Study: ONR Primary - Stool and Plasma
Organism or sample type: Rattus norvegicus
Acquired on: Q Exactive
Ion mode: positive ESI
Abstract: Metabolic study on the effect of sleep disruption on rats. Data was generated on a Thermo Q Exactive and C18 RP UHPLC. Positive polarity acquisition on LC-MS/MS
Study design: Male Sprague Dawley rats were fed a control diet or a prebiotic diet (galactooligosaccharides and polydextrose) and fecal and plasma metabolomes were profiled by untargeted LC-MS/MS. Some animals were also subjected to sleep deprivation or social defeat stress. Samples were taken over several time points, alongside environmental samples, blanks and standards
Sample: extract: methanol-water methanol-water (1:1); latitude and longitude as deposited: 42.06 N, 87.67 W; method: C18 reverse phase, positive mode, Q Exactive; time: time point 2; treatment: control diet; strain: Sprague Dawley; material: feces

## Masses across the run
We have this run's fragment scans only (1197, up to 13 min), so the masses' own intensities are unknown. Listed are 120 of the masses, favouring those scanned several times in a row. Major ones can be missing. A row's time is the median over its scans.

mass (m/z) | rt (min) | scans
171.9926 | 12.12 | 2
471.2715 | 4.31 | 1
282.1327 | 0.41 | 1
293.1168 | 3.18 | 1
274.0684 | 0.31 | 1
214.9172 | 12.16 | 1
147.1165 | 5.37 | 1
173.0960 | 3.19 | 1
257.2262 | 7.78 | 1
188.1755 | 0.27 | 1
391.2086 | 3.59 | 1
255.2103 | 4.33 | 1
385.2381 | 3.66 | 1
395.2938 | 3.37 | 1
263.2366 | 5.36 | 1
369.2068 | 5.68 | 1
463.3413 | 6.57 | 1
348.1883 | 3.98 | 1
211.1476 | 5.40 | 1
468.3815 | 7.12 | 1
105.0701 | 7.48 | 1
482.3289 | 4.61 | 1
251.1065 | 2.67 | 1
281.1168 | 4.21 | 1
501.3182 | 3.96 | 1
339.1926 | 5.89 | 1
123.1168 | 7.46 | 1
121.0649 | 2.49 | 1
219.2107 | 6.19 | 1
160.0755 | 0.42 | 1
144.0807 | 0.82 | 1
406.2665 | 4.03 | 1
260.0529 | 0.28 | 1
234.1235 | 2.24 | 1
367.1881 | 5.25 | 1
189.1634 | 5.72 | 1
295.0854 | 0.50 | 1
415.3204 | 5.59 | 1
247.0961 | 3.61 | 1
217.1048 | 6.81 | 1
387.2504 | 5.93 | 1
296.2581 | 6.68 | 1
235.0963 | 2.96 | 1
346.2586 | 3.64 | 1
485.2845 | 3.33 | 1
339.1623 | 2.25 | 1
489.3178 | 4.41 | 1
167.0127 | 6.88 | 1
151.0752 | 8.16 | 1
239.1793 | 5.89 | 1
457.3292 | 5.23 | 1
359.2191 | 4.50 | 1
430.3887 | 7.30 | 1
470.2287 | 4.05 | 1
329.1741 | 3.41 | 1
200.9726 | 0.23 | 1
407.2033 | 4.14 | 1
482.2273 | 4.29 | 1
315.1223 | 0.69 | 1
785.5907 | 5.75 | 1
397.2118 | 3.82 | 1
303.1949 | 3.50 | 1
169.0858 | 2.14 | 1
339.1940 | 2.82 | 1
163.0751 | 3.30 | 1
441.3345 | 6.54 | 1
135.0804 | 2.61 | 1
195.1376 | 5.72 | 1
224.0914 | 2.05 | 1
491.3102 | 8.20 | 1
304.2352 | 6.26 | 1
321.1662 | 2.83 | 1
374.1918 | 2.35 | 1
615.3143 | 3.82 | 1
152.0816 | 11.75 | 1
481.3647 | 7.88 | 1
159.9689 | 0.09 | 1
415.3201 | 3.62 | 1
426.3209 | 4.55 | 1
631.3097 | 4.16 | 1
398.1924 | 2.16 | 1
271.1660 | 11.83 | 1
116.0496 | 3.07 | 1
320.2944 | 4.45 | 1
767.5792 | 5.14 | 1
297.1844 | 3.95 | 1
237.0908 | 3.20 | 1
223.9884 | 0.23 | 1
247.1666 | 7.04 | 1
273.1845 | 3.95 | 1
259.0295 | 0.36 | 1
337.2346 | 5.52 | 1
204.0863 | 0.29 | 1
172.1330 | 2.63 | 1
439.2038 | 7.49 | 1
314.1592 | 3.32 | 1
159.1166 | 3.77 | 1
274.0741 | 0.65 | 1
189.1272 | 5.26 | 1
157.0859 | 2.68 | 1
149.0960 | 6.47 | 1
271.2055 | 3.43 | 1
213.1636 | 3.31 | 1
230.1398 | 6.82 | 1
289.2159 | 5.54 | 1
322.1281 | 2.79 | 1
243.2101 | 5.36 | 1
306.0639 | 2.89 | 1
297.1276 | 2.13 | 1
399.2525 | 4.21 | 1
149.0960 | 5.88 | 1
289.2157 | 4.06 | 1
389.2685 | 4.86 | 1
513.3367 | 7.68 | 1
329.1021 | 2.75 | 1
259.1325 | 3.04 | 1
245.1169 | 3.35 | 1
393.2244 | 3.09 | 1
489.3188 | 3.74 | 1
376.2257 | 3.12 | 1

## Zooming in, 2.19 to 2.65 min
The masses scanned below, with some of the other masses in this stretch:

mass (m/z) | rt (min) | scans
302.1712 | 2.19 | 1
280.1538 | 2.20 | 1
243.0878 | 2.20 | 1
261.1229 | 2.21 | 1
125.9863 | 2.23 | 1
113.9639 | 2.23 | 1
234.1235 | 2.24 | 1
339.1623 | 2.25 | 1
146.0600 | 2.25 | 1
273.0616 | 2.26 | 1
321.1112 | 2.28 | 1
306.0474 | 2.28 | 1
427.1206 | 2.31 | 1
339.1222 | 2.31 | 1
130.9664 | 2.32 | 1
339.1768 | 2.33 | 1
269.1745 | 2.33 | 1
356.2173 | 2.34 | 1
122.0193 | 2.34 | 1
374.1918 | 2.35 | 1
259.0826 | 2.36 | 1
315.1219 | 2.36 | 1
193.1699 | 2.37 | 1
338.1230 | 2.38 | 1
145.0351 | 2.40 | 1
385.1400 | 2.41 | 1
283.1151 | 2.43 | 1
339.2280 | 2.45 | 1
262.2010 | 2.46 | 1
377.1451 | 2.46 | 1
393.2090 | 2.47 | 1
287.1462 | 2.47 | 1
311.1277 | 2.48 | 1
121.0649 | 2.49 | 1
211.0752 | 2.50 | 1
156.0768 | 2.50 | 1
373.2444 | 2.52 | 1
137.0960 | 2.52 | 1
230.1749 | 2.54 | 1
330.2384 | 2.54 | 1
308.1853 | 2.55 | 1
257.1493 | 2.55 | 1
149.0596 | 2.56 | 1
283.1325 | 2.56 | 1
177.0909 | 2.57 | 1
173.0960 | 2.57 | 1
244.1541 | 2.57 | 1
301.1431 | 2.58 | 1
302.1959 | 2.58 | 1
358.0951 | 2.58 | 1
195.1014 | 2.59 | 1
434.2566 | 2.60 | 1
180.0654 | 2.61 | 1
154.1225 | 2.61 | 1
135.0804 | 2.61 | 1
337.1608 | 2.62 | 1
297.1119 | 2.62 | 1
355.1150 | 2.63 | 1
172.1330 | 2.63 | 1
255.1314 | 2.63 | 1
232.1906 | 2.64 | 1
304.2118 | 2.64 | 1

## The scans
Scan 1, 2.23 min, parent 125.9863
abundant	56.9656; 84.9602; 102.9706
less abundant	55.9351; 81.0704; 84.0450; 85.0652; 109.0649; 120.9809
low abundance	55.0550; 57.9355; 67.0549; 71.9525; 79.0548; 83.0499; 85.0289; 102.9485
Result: Likely calcium adduct ion: CaC3H4NO2+.

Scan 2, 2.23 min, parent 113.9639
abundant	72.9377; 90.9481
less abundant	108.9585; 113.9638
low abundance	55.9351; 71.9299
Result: Likely iron adduct ion: FeC2H4NO+.

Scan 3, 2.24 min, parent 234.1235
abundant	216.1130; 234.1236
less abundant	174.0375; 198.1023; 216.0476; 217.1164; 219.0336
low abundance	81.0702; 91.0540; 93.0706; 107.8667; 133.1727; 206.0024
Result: Ion formula probably C12H16N3O2+.
Peak formulas, by exact mass:
  81.0702: C6H9+
  91.0540: C7H7+
  93.0706: C7H9+
  198.1023: C12H12N3+
  216.1130: C12H14N3O+
  234.1236: C12H16N3O2+ precursor

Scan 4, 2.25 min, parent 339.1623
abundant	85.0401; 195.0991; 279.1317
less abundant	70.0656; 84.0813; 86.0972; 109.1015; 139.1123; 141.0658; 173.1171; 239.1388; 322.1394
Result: Small ions: 173.1171 C9H17O3+, 141.0658 C6H9N2O2+, 139.1123 C9H15O+, 109.1015 C8H13+, 85.0401 C3H5N2O+, 84.0813 C5H10N+, 70.0656 C4H8N+.

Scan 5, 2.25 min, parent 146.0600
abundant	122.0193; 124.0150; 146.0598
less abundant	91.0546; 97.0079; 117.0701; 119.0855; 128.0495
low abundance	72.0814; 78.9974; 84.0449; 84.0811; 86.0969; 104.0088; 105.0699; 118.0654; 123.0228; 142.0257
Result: Ion formula C9H8NO+; adduct and structure open.

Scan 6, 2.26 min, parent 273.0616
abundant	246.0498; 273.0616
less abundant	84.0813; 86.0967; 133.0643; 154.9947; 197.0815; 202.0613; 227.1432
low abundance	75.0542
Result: Ion formula probably C12H9N4O4+. This scan alone may not settle the call.

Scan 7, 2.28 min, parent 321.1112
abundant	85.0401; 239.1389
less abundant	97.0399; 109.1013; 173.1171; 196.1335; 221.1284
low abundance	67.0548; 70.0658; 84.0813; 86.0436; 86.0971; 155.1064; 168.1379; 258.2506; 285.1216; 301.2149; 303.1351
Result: Tentative formulas, best first: C12H21N2O6S+, score 0.54. Top candidate: [M+H]+ of C12H20N2O6S. If C12H21N2O6S+: fragments: 239.1389 C12H19N2O3+, 221.1284 C12H17N2O2+, 196.1335 C11H18NO2+, 173.1171 C9H17O3+, 168.1379 C10H18NO+, 109.1013 C8H13+, 97.0399 C4H5N2O+, 85.0401 C3H5N2O+.

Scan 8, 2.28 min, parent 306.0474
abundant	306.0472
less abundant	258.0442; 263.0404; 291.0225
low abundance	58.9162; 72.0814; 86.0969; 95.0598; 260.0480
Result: Mass differences fit CH4S to 258.0442. Small ions: 86.0969 C5H12N+, 72.0814 C4H10N+. Possible markers: 86.0969 (leucine or isoleucine immonium).

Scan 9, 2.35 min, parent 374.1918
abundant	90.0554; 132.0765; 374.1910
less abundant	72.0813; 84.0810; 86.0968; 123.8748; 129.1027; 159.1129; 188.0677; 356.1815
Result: Formula C16H27N3O7 ([M+H]+), rings plus double bonds: 5. No structure assigned.
Peak formulas, by exact mass:
  72.0813: C4H10N+
  84.0810: C5H10N+
  86.0968: C5H12N+
  90.0554: C3H8NO2+
  129.1027: C6H13N2O+
  132.0765: C4H10N3O2+
  159.1129: C7H15N2O2+
  188.0677: C6H10N3O4+
  356.1815: C16H26N3O6+
  374.1910: C16H28N3O7+ precursor

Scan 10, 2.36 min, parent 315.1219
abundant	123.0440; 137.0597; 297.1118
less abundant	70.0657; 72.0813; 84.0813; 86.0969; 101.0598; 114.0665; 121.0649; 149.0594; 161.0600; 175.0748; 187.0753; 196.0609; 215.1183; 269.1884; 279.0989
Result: Tentative formulas, best first: C13H20ClN4O3+, score 0.08. Mass differences fit H2O to 297.1118. Small ions: 123.0440 C7H7O2+, 121.0649 C8H9O+, 114.0665 C4H8N3O+, 101.0598 C5H9O2+, 86.0969 C5H12N+, 84.0813 C5H10N+, 72.0813 C4H10N+, 70.0657 C4H8N+.

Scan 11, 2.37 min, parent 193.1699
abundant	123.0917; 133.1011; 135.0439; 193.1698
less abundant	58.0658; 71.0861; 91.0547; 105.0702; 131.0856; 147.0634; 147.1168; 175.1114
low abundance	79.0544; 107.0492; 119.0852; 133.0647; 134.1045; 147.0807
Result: Ion formula probably C12H21N2+.
Peak formulas, by exact mass:
  58.0658: C3H8N+
  71.0861: C5H11+
  91.0547: C7H7+
  105.0702: C8H9+
  119.0852: C9H11+
  123.0917: C7H11N2+
  133.1011: C10H13+
  147.1168: C11H15+
  193.1698: C12H21N2+ precursor

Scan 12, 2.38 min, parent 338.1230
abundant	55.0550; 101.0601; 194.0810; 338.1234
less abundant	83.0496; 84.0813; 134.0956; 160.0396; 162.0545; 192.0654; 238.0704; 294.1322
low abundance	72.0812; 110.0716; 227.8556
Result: Ion formula C16H20NO7+; adduct and structure open.
Peak formulas, by exact mass:
  55.0550: C4H7+
  72.0812: C4H10N+
  83.0496: C5H7O+
  84.0813: C5H10N+
  101.0601: C5H9O2+
  134.0956: C9H12N+
  160.0396: C9H6NO2+
  162.0545: C9H8NO2+
  192.0654: C10H10NO3+
  194.0810: C10H12NO3+
  238.0704: C11H12NO5+
  338.1234: C16H20NO7+ precursor

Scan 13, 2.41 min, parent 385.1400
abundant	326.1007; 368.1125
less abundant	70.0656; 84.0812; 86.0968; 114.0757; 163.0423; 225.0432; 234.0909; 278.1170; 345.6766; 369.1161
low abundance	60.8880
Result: Ion formula probably C20H21N2O6+.
Peak formulas, by exact mass:
  70.0656: C4H8N+
  84.0812: C5H10N+
  86.0968: C5H12N+
  234.0909: C16H12NO+
  278.1170: C18H16NO2+
  368.1125: C20H18NO6+

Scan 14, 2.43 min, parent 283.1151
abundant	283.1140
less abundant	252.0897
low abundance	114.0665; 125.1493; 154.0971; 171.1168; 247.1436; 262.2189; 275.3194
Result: Small ions: 171.1168 C13H15+, 114.0665 C4H8N3O+.

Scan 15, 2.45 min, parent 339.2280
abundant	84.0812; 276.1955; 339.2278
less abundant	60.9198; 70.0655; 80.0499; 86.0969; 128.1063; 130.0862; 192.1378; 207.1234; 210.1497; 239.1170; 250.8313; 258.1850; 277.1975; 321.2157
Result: Ion formula probably C18H31N2O4+.
Chance of each structure for C18H30N2O4 [M+H]+:
  NC(CCCCn1cccc1CCCCCCCC(=O)O)C(=O)O (in silico): 16%
  other: 84%
Peak formulas, by exact mass:
  70.0655: C4H8N+
  80.0499: C5H6N+
  84.0812: C5H10N+
  86.0969: C5H12N+
  128.1063: C7H14NO+
  130.0862: C6H12NO2+
  192.1378: C12H18NO+
  210.1497: C12H20NO2+
  258.1850: C17H24NO+
  276.1955: C17H26NO2+
  339.2278: C18H31N2O4+ precursor

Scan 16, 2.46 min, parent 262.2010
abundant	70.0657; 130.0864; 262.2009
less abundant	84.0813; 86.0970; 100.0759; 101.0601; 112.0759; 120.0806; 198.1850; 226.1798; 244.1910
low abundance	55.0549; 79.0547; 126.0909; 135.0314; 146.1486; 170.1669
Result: Ion formula probably C13H28NO4+.
Peak formulas, by exact mass:
  55.0549: C4H7+
  70.0657: C4H8N+
  79.0547: C6H7+
  84.0813: C5H10N+
  86.0970: C5H12N+
  100.0759: C5H10NO+
  101.0601: C5H9O2+
  112.0759: C6H10NO+
  120.0806: C8H10N+
  126.0909: C7H12NO+
  130.0864: C6H12NO2+
  198.1850: C12H24NO+
  226.1798: C13H24NO2+
  244.1910: C13H26NO3+
  262.2009: C13H28NO4+ precursor

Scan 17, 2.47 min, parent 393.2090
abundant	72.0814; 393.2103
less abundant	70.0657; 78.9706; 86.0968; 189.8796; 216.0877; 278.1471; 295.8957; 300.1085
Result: Small ions: 86.0968 C5H12N+, 72.0814 C4H10N+, 70.0657 C4H8N+. Possible markers: 86.0968 (leucine or isoleucine immonium), 70.0657 (proline immonium).

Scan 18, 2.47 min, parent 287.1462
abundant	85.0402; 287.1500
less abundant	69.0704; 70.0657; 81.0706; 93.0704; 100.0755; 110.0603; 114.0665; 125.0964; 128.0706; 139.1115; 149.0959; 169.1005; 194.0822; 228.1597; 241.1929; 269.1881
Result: Tentative formulas, best first: C10H19N6O4+, score 0.21. Small ions: 149.0959 C10H13O+, 128.0706 C6H10NO2+, 125.0964 C8H13O+, 114.0665 C4H8N3O+, 110.0603 C6H8NO+, 100.0755 C5H10NO+, 93.0704 C7H9+, 85.0402 C3H5N2O+, 70.0657 C4H8N+, 69.0704 C5H9+.

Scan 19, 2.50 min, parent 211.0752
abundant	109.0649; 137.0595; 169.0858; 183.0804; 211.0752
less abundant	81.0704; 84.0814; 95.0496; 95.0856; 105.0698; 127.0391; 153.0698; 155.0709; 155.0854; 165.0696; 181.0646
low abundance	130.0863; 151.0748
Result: Mass differences fit CO to 183.0804, CH2O to 181.0646, CH2O2 to 165.0696. Small ions: 155.0854 C12H11+, 130.0863 C6H12NO2+, 105.0698 C8H9+, 95.0496 C6H7O+, 84.0814 C5H10N+, 81.0704 C6H9+.

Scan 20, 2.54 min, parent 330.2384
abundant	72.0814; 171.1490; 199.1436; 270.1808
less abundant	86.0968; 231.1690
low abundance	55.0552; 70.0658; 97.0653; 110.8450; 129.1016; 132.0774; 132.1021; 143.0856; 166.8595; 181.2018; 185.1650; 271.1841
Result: Ion C16H32N3O4+, likely [M+H]+ of C16H31N3O4; structure open.
Chance of each structure for C16H31N3O4 [M+H]+:
  Val-Val-Leu, CC(C)CC(NC(=O)C(NC(=O)C(N)C(C)C)C(C)C)C(=O)O: 29%
  Val-Val-Ile, CCC(C)C(NC(=O)C(NC(=O)C(N)C(C)C)C(C)C)C(=O)O: 18%
  other: 53%
Peak formulas, by exact mass:
  72.0814: C4H10N+
  86.0968: C5H12N+
  171.1490: C9H19N2O+
  185.1650: C10H21N2O+
  199.1436: C10H19N2O2+
  270.1808: C13H24N3O3+

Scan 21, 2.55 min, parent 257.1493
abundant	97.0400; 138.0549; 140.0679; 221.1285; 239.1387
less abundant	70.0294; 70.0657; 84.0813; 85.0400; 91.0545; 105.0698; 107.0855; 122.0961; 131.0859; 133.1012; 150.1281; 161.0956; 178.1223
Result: Ion formula probably C12H21N2O4+. Another ion of the same compound would help confirm this.
Peak formulas, by exact mass:
  70.0294: C3H4NO+
  70.0657: C4H8N+
  84.0813: C5H10N+
  85.0400: C3H5N2O+
  91.0545: C7H7+
  97.0400: C4H5N2O+
  105.0698: C8H9+
  107.0855: C8H11+
  122.0961: C8H12N+
  131.0859: C10H11+
  133.1012: C10H13+
  138.0549: C7H8NO2+
  150.1281: C10H16N+
  161.0956: C11H13O+
  178.1223: C11H16NO+
  221.1285: C12H17N2O2+
  239.1387: C12H19N2O3+

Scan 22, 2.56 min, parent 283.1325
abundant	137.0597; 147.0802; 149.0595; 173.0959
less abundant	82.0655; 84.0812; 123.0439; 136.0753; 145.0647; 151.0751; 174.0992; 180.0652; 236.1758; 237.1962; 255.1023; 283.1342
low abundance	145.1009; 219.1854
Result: Small ions: 147.0802 C10H11O+, 123.0439 C7H7O2+, 84.0812 C5H10N+, 82.0655 C5H8N+. Possible markers: 84.0812 (lysine or pipecolate immonium).

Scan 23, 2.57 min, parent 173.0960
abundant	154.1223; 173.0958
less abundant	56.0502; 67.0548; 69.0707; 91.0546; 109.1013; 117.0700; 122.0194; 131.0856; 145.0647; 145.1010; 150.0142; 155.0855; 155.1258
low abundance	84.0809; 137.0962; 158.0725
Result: Mass differences fit H2O to 155.0855, CO to 145.1010, C2H4 to 145.0647, C2H2O to 131.0856. Small ions: 155.0855 C12H11+, 145.1010 C11H13+, 131.0856 C10H11+, 117.0700 C9H9+, 109.1013 C8H13+, 91.0546 C7H7+, 67.0548 C5H7+. Possible markers: 91.0546 (benzyl or tropylium).

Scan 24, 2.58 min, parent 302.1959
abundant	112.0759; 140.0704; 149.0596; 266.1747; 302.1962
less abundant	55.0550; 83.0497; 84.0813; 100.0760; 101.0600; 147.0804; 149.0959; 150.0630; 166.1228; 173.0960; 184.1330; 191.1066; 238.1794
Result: Ion C15H28NO5+, likely [M+H]+ of C15H27NO5; structure open.
Peak formulas, by exact mass:
  55.0550: C4H7+
  83.0497: C5H7O+
  84.0813: C5H10N+
  100.0760: C5H10NO+
  101.0600: C5H9O2+
  112.0759: C6H10NO+
  140.0704: C7H10NO2+
  147.0804: C10H11O+
  149.0596: C9H9O2+
  149.0959: C10H13O+
  166.1228: C10H16NO+
  173.0960: C12H13O+
  184.1330: C10H18NO2+
  191.1066: C12H15O2+
  266.1747: C15H24NO3+
  302.1962: C15H28NO5+ precursor

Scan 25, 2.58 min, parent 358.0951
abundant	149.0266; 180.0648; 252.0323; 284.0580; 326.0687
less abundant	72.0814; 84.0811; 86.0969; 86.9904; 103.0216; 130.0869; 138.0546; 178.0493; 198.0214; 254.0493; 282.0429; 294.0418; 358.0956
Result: Ion C15H20NO7S+, likely [M+H]+ of C15H19NO7S; structure open.
Peak formulas, by exact mass:
  72.0814: C4H10N+
  84.0811: C5H10N+
  86.0969: C5H12N+
  86.9904: C3H3OS+
  103.0216: C4H7OS+
  130.0869: C6H12NO2+
  138.0546: C7H8NO2+
  149.0266: C5H9O3S+
  178.0493: C9H8NO3+
  180.0648: C9H10NO3+
  198.0214: C8H8NO3S+
  252.0323: C11H10NO4S+
  254.0493: C11H12NO4S+
  282.0429: C12H12NO5S+
  326.0687: C14H16NO6S+
  358.0956: C15H20NO7S+ precursor

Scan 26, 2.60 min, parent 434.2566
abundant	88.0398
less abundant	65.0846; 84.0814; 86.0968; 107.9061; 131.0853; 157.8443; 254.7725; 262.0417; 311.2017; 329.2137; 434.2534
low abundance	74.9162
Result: Tentative formulas, best first: C24H37ClN3O2+, score 0.15. Small ions: 131.0853 C10H11+, 88.0398 C3H6NO2+, 86.0968 C5H12N+, 84.0814 C5H10N+.

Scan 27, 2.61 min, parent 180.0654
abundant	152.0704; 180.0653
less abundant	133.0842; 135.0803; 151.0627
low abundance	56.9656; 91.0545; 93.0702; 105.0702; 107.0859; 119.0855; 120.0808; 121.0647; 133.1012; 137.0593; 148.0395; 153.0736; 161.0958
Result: Ion formula probably C9H10NO3+. Another ion of the same compound would help confirm this.
Peak formulas, by exact mass:
  91.0545: C7H7+
  93.0702: C7H9+
  105.0702: C8H9+
  121.0647: C8H9O+
  137.0593: C8H9O2+
  148.0395: C8H6NO2+
  151.0627: C8H9NO2+•
  152.0704: C8H10NO2+
  180.0653: C9H10NO3+ precursor

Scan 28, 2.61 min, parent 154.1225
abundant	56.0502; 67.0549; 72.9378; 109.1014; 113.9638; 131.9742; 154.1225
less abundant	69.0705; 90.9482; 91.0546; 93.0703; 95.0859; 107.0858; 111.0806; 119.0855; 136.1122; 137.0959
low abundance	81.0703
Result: Ion formula C9H16NO+; adduct and structure open.
Peak formulas, by exact mass:
  56.0502: C3H6N+
  67.0549: C5H7+
  69.0705: C5H9+
  81.0703: C6H9+
  91.0546: C7H7+
  93.0703: C7H9+
  95.0859: C7H11+
  107.0858: C8H11+
  109.1014: C8H13+
  111.0806: C7H11O+
  119.0855: C9H11+
  136.1122: C9H14N+
  137.0959: C9H13O+
  154.1225: C9H16NO+ precursor

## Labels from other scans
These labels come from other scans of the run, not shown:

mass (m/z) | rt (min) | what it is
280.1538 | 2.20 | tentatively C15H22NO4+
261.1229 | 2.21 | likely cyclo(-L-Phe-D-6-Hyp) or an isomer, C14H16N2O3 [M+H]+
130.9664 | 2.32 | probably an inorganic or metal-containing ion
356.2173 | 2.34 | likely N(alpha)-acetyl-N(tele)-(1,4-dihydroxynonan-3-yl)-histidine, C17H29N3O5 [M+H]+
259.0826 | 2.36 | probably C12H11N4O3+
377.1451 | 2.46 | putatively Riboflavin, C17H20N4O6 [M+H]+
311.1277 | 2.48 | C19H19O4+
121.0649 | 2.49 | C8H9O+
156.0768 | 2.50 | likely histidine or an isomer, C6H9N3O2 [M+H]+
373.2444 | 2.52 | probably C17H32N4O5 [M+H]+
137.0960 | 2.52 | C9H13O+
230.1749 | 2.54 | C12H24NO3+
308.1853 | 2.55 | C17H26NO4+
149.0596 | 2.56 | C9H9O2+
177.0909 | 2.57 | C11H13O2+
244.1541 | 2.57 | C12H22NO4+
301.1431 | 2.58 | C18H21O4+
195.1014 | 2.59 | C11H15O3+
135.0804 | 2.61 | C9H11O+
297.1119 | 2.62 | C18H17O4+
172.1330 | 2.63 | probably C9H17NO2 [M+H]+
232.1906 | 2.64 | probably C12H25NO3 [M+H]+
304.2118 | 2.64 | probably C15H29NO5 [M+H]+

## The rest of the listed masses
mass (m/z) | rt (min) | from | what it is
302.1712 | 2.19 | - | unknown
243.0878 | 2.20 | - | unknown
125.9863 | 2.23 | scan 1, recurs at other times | probably a calcium adduct ion (perhaps background, or a peak's tail)
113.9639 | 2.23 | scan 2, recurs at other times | probably an iron adduct ion (perhaps background, or a peak's tail)
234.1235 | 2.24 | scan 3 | tentatively C12H16N3O2+
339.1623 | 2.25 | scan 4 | unknown
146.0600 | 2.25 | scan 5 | probably C9H8NO+
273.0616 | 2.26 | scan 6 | tentatively C12H9N4O4+
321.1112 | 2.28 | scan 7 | unknown
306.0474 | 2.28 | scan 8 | unknown
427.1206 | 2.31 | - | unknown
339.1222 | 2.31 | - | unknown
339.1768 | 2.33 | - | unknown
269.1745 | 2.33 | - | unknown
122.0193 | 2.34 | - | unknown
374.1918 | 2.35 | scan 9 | probably C16H27N3O7 [M+H]+
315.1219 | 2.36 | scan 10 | unknown
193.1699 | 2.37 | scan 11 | tentatively C12H21N2+
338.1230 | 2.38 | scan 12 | C16H20NO7+
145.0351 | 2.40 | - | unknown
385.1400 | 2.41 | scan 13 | tentatively C20H21N2O6+
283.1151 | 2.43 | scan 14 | unknown
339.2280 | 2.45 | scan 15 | tentatively C18H31N2O4+
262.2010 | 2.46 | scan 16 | tentatively C13H28NO4+
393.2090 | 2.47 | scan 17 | unknown
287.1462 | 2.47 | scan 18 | unknown
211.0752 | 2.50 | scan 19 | unknown
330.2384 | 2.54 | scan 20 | probably C16H31N3O4 [M+H]+
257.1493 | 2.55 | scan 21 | tentatively C12H21N2O4+
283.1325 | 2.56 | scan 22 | unknown
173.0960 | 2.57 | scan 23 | unknown
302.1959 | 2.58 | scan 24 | probably C15H27NO5 [M+H]+
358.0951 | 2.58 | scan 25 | probably C15H19NO7S [M+H]+
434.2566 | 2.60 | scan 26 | unknown
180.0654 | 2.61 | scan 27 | tentatively C9H10NO3+
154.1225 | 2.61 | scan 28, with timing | probably [M+H-H2O]+ of the molecule that gives 172.1330 (C9H17NO2)
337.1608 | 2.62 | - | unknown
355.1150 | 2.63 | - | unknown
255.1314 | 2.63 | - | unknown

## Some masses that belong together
- At 2.63 min, 2 masses probably come from one molecule, C9H17NO2: 172.1330 [M+H]+ and 154.1225 [M+H-H2O]+.